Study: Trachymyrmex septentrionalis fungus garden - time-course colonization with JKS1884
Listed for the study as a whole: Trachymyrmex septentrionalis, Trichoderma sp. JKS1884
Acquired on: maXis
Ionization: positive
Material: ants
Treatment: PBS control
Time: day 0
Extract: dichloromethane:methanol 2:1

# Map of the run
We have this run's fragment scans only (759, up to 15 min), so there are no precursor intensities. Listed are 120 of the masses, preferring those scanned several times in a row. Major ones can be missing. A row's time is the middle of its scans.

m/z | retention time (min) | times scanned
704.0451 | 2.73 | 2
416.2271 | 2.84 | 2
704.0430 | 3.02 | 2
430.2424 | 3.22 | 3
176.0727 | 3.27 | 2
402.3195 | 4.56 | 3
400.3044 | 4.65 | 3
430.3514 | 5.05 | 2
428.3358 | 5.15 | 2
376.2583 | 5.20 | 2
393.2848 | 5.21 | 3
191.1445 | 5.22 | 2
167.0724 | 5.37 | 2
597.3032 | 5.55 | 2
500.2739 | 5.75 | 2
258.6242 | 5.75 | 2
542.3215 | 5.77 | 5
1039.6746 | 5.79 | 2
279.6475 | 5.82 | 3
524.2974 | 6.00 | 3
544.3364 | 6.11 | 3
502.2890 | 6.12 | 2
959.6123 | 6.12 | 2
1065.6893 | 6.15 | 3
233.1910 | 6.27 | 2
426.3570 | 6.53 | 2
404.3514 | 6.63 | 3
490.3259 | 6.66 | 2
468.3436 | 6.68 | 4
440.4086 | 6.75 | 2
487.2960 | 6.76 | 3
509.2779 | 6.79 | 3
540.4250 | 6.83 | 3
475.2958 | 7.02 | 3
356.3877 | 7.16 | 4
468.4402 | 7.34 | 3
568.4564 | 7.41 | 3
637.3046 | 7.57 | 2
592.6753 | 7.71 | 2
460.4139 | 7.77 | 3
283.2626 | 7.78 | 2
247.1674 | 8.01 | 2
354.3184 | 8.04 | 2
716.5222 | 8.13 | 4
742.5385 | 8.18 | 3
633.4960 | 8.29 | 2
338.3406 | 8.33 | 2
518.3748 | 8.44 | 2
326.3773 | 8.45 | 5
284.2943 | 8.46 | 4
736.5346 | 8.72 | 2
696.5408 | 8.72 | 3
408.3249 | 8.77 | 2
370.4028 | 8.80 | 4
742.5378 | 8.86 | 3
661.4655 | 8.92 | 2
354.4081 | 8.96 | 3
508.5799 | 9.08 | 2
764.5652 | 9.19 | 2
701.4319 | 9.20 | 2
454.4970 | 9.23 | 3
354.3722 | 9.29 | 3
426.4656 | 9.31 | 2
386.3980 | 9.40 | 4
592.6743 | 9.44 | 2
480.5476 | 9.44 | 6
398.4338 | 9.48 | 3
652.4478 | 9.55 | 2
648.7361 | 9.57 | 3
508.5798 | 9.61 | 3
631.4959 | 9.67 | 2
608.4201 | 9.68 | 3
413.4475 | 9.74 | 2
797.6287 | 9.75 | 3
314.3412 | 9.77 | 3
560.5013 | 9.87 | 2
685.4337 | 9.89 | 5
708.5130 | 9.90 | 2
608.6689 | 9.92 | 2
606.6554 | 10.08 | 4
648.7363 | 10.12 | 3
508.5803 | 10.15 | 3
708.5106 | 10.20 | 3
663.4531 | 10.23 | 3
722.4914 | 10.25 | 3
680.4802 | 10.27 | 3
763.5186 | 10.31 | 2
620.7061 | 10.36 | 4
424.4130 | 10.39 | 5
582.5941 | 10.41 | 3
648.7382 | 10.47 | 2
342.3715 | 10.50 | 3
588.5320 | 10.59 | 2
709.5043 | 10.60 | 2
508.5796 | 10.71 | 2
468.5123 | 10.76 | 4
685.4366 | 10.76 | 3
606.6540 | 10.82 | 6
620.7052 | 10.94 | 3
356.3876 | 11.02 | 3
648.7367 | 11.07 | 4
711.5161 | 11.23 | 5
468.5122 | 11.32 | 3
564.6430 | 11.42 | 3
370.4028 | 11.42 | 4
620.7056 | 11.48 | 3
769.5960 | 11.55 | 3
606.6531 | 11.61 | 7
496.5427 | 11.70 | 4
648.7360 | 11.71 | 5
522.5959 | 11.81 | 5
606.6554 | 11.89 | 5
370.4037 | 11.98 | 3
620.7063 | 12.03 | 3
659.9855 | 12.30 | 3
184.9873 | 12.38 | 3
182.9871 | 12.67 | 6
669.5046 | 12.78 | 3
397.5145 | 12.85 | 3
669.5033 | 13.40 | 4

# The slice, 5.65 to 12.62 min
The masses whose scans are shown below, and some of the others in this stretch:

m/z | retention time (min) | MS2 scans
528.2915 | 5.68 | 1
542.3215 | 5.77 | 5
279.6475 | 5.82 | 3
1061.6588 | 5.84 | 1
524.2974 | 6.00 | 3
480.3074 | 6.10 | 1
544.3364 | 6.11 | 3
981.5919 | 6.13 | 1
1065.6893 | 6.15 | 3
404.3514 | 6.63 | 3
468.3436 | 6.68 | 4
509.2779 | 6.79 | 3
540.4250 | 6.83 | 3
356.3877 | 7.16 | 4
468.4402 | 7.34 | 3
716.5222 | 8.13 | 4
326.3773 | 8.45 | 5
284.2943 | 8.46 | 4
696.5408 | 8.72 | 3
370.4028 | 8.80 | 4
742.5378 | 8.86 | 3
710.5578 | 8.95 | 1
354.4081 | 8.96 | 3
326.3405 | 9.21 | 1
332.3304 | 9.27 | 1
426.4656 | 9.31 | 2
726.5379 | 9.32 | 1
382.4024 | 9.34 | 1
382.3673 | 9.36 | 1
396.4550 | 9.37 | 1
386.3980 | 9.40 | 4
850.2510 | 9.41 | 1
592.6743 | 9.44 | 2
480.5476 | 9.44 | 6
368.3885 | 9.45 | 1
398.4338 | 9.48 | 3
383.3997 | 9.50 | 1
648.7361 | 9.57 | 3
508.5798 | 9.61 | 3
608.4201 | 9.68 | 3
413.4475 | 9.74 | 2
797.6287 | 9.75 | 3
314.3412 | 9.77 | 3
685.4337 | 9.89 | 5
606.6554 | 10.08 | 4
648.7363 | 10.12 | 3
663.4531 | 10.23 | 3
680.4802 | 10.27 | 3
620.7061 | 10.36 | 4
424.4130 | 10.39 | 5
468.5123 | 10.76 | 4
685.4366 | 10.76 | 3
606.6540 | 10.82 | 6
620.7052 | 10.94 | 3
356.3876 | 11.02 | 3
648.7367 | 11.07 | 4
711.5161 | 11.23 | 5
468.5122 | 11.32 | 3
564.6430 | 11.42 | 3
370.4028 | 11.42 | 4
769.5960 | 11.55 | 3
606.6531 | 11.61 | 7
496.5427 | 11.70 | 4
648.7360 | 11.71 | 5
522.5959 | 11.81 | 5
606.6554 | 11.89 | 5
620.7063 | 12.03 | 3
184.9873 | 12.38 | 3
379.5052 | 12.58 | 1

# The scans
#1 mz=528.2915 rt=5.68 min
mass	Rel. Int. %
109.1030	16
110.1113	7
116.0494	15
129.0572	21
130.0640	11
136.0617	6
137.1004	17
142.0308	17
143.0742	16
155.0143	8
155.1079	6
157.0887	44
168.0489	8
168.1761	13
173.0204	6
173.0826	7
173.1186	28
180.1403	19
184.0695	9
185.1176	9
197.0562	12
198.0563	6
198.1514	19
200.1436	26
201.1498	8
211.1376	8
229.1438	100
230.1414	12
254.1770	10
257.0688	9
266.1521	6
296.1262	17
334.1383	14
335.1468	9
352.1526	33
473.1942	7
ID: Low-mass fragments fit 173.1186 C9H17O3+, 168.1761 C11H22N+, 155.1079 C9H15O2+, 116.0494 C8H6N+.

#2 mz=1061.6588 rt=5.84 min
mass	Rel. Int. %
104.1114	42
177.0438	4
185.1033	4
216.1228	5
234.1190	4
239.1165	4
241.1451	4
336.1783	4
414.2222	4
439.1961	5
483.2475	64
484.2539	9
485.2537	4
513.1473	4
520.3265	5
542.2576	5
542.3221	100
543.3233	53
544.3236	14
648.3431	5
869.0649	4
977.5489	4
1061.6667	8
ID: Best ion formula, uncertain: C52H100N2NaO14P2+. Much of the strong signal is not assigned to this ion.

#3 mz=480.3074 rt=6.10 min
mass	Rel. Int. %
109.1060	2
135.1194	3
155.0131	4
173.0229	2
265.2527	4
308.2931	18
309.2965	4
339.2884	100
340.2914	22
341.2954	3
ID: [M+H]+ of LPE 18:1, C23H46NO7P (rule-based lipid annotation).

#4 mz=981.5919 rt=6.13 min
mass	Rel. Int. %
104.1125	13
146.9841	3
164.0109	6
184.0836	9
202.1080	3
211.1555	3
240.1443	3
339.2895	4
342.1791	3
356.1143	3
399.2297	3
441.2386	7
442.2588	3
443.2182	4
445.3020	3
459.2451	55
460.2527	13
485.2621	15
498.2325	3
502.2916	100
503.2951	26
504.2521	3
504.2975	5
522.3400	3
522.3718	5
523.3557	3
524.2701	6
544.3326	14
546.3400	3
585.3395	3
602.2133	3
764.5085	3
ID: Elutes with scan 3, and together they fit one molecule, C23H46NO7P, as [M+H]+ there and [2M+Na]+ here. Tentatively the lipid LPE 18:1 (C23H46NO7P, [2M+Na]+). This ion alone may not settle the call.
Peak assignments:
  m/z 184.0836 C5H14NO6+

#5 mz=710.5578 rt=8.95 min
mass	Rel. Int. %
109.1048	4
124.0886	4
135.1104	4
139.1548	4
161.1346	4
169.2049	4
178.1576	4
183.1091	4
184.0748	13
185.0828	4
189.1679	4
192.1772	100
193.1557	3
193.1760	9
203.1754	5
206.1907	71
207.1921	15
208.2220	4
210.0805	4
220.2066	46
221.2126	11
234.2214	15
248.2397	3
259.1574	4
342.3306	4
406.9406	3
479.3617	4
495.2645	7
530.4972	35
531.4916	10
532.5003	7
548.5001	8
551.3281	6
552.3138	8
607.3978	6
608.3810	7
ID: Best ion formula, uncertain: C41H76NO8+. A better scan would help confirm this.
Peak assignments:
  m/z 531.4916 C39H63+
  m/z 530.4972 C35H64NO2+
  m/z 234.2214 C16H28N+
  m/z 220.2066 C15H26N+
  m/z 206.1907 C14H24N+

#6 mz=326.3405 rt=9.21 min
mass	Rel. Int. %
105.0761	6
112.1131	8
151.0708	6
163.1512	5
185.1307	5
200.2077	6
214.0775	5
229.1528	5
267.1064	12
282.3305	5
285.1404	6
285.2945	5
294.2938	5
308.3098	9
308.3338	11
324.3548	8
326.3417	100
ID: Best ion formula, uncertain: C21H44NO+.

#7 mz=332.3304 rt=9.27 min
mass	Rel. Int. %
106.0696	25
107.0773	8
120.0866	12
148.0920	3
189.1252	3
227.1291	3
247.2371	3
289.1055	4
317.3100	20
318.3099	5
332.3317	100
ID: Best ion formula, uncertain: C23H42N+. A better scan would help confirm this.

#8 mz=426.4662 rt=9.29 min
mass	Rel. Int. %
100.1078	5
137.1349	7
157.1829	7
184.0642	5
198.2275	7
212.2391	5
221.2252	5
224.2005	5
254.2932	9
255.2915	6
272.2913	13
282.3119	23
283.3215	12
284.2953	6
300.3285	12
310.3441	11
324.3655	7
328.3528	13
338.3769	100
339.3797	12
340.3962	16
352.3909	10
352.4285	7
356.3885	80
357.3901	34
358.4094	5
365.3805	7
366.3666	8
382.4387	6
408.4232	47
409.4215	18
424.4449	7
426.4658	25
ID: Best ion formula, uncertain: C28H60NO+. A better scan would help confirm this.

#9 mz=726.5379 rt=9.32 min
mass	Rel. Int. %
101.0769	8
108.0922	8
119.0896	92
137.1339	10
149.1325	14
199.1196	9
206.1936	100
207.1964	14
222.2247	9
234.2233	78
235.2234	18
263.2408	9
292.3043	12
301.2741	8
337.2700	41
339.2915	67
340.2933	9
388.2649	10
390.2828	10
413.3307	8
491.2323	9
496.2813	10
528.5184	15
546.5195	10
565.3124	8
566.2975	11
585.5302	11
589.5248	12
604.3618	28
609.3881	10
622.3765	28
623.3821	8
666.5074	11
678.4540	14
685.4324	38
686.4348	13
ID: Low-mass fragments fit 137.1339 C10H17+.

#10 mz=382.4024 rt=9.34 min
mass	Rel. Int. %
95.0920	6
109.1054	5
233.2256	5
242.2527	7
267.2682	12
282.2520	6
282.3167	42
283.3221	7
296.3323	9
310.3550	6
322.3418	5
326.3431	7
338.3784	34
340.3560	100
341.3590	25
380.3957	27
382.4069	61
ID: Composition C25H52NO+; not identified further. A better scan would help confirm this.

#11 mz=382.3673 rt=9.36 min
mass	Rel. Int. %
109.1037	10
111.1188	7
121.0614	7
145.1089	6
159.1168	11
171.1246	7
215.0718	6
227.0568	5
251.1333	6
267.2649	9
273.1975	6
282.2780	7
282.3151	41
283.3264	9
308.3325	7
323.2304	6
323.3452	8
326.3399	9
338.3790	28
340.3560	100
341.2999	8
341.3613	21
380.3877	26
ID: Composition C24H48NO2+; not identified further. A better scan would help confirm this.

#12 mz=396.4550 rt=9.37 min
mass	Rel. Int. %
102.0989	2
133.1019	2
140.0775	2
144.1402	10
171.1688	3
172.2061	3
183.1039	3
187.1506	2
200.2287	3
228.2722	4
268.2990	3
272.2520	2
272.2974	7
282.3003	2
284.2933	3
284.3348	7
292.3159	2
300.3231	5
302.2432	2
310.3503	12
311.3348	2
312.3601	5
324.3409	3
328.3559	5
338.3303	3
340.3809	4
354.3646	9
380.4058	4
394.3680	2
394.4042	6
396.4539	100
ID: Low-mass fragments fit 172.2061 C11H26N+, 133.1019 C10H13+.

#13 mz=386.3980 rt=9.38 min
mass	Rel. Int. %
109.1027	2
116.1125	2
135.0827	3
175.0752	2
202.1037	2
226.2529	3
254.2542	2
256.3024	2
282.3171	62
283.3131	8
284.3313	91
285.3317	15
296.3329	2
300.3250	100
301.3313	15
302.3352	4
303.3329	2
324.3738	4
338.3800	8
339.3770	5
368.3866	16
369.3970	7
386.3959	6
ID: C24H52NO2+; most likely C24H51NO2 as [M+H]+. No structure assigned.
Peak assignments:
  m/z 338.3800 C23H48N+ (loss of CH4O2)
  m/z 284.3313 C19H42N+
  m/z 282.3171 C19H40N+

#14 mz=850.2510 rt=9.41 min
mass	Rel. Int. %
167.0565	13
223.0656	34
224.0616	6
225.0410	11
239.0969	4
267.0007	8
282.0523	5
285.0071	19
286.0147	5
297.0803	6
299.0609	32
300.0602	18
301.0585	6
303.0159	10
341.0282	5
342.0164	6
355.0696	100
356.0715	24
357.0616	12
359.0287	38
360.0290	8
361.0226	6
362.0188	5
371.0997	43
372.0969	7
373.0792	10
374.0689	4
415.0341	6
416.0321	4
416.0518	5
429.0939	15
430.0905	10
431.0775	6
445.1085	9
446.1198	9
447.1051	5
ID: Likely siloxane background ion.

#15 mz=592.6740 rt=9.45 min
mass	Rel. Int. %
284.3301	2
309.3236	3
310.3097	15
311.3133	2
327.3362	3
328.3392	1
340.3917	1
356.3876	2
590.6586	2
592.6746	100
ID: Best ion formula, uncertain: C41H86N+.

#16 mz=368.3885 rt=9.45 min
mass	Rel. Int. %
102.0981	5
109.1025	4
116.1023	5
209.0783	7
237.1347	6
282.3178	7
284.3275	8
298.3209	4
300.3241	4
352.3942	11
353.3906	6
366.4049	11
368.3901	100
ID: Best ion formula, uncertain: C24H50NO+.

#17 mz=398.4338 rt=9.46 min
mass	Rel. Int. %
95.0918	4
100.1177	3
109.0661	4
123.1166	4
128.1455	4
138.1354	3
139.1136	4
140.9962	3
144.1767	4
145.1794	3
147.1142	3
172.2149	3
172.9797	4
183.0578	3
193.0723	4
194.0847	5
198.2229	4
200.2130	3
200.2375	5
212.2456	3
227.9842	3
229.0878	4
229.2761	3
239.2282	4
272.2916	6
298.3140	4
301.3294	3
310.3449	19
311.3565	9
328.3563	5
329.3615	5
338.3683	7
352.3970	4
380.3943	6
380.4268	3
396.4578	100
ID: Best ion formula, uncertain: C26H56NO+. A better scan would help confirm this. Much of the strong signal is not assigned to this ion.

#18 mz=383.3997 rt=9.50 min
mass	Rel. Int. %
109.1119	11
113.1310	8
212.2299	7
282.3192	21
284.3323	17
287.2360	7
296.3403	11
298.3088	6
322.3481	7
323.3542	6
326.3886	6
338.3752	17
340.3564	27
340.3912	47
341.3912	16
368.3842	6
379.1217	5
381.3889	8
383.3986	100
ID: Best ion formula, uncertain: C24H51N2O+. A better scan would help confirm this.

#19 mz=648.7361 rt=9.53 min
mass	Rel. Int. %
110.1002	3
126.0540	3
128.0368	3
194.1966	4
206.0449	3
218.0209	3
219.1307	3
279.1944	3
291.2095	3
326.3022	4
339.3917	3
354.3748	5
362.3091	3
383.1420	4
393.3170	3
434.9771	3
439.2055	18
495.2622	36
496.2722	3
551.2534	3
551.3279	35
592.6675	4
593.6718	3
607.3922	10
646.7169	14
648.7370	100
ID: Best ion formula, uncertain: C45H94N+. A better scan would help confirm this.

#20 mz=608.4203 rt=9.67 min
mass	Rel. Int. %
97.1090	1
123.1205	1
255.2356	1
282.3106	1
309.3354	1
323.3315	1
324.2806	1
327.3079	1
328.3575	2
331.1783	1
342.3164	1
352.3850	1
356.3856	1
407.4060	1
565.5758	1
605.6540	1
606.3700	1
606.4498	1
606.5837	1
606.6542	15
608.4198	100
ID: Best ion formula, uncertain: C36H60NNaO3P+. This ion alone may not settle the call.

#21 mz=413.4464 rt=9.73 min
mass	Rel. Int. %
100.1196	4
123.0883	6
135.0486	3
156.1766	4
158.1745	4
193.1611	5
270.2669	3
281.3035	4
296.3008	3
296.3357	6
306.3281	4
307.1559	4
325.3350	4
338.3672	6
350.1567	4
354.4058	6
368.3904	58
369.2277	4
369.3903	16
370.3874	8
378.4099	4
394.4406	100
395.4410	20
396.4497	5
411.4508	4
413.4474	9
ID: Best ion formula, uncertain: C26H57N2O+. This ion alone may not settle the call. Much of the strong signal is not assigned to this ion.

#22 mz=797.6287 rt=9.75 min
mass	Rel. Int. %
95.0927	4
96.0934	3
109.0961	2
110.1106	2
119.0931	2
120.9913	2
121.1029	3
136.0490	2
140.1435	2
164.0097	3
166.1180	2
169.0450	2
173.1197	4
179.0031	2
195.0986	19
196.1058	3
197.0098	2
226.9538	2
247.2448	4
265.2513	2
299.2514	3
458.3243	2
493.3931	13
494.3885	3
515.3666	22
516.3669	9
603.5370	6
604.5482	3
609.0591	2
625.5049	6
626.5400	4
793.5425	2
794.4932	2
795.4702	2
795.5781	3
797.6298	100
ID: Composition C48H86NaO7+; not identified further. A better scan would help confirm this.

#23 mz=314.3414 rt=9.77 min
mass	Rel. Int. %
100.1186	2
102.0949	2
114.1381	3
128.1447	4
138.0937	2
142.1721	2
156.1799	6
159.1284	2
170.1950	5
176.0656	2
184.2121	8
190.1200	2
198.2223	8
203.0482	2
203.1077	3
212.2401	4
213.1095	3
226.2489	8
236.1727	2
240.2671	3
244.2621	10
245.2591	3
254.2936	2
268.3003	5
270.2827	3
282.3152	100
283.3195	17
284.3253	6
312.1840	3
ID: Best ion formula, uncertain: C20H44NO+. A better scan would help confirm this.
Peak assignments:
  m/z 282.3152 C19H40N+ (loss of CH4O)
  m/z 268.3003 C18H38N+ (loss of C2H6O)
  m/z 198.2223 C13H28N+

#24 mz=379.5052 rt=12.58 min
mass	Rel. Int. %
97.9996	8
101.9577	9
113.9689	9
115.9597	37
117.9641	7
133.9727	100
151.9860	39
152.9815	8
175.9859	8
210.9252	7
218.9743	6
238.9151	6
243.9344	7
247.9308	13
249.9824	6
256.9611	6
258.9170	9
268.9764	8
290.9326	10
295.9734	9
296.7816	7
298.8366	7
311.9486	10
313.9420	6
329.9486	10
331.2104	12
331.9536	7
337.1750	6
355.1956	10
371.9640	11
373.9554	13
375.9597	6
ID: Likely inorganic or metal-containing ion. A better scan would help confirm this.

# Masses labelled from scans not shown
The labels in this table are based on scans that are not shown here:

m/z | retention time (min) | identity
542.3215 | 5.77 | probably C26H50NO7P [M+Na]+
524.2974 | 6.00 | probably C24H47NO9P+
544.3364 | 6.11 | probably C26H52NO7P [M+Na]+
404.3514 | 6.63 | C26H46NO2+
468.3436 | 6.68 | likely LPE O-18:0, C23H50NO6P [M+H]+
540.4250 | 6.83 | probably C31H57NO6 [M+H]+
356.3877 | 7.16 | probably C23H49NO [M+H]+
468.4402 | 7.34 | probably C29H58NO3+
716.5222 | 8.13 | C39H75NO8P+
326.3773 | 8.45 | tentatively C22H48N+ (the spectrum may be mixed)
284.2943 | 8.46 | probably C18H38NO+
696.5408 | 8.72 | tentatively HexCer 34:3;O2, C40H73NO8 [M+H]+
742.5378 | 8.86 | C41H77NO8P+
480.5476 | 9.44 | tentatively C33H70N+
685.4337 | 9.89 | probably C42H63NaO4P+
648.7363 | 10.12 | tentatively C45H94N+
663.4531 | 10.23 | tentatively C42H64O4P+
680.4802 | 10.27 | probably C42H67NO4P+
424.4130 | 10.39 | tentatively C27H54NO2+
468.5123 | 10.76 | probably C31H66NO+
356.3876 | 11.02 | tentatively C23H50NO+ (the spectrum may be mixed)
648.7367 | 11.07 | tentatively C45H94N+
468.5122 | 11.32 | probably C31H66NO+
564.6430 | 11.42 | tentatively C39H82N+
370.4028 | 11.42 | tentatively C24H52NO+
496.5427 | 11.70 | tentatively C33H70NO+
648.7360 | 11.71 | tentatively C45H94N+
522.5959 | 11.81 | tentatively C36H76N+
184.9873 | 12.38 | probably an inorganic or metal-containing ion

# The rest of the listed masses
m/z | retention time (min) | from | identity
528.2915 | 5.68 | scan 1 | unknown
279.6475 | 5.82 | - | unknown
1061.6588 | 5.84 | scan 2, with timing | probably [2M+Na]+ of the molecule that gives 542.3215 (C26H50NO7P)
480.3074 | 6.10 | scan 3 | LPE 18:1, C23H46NO7P [M+H]+
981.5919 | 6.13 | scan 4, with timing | probably [2M+Na]+ of the molecule that gives 480.3074 (LPE 18:1)
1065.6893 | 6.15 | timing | probably [2M+Na]+ of the molecule that gives 544.3364 (C26H52NO7P)
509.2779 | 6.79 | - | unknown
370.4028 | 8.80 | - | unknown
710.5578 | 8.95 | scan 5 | tentatively C41H76NO8+
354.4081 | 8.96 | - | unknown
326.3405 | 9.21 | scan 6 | tentatively C21H44NO+
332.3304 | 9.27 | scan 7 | tentatively C23H42N+
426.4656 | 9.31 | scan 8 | tentatively C28H60NO+
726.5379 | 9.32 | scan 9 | unknown
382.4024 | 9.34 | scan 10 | probably C25H52NO+
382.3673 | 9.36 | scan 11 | probably C24H48NO2+
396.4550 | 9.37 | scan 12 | unknown
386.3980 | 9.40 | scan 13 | probably C24H51NO2 [M+H]+
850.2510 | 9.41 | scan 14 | probably a siloxane background ion
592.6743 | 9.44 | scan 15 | tentatively C41H86N+
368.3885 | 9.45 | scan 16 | tentatively C24H50NO+
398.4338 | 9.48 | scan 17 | tentatively C26H56NO+ (the spectrum may be mixed)
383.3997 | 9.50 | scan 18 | tentatively C24H51N2O+
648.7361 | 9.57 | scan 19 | tentatively C45H94N+
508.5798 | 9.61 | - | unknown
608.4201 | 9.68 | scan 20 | tentatively C36H60NNaO3P+
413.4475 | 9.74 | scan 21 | tentatively C26H57N2O+ (the spectrum may be mixed)
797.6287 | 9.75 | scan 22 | probably C48H86NaO7+
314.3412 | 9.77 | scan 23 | tentatively C20H44NO+
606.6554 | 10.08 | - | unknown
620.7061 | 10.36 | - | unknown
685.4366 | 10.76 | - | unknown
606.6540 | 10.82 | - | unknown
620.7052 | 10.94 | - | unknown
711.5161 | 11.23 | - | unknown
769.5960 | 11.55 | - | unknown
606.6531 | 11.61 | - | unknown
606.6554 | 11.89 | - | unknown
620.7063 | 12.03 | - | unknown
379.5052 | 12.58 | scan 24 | probably an inorganic or metal-containing ion

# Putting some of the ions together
- At 5.77 min, 2 masses probably come from one molecule, C26H50NO7P: 542.3215 [M+Na]+ and 1061.6588 [2M+Na]+.
- At 6.10 min, 2 masses probably come from one molecule, LPE 18:1 (C23H46NO7P): 480.3074 [M+H]+ and 981.5919 [2M+Na]+.
- At 6.11 min, 2 masses probably come from one molecule, C26H52NO7P: 544.3364 [M+Na]+ and 1065.6893 [2M+Na]+.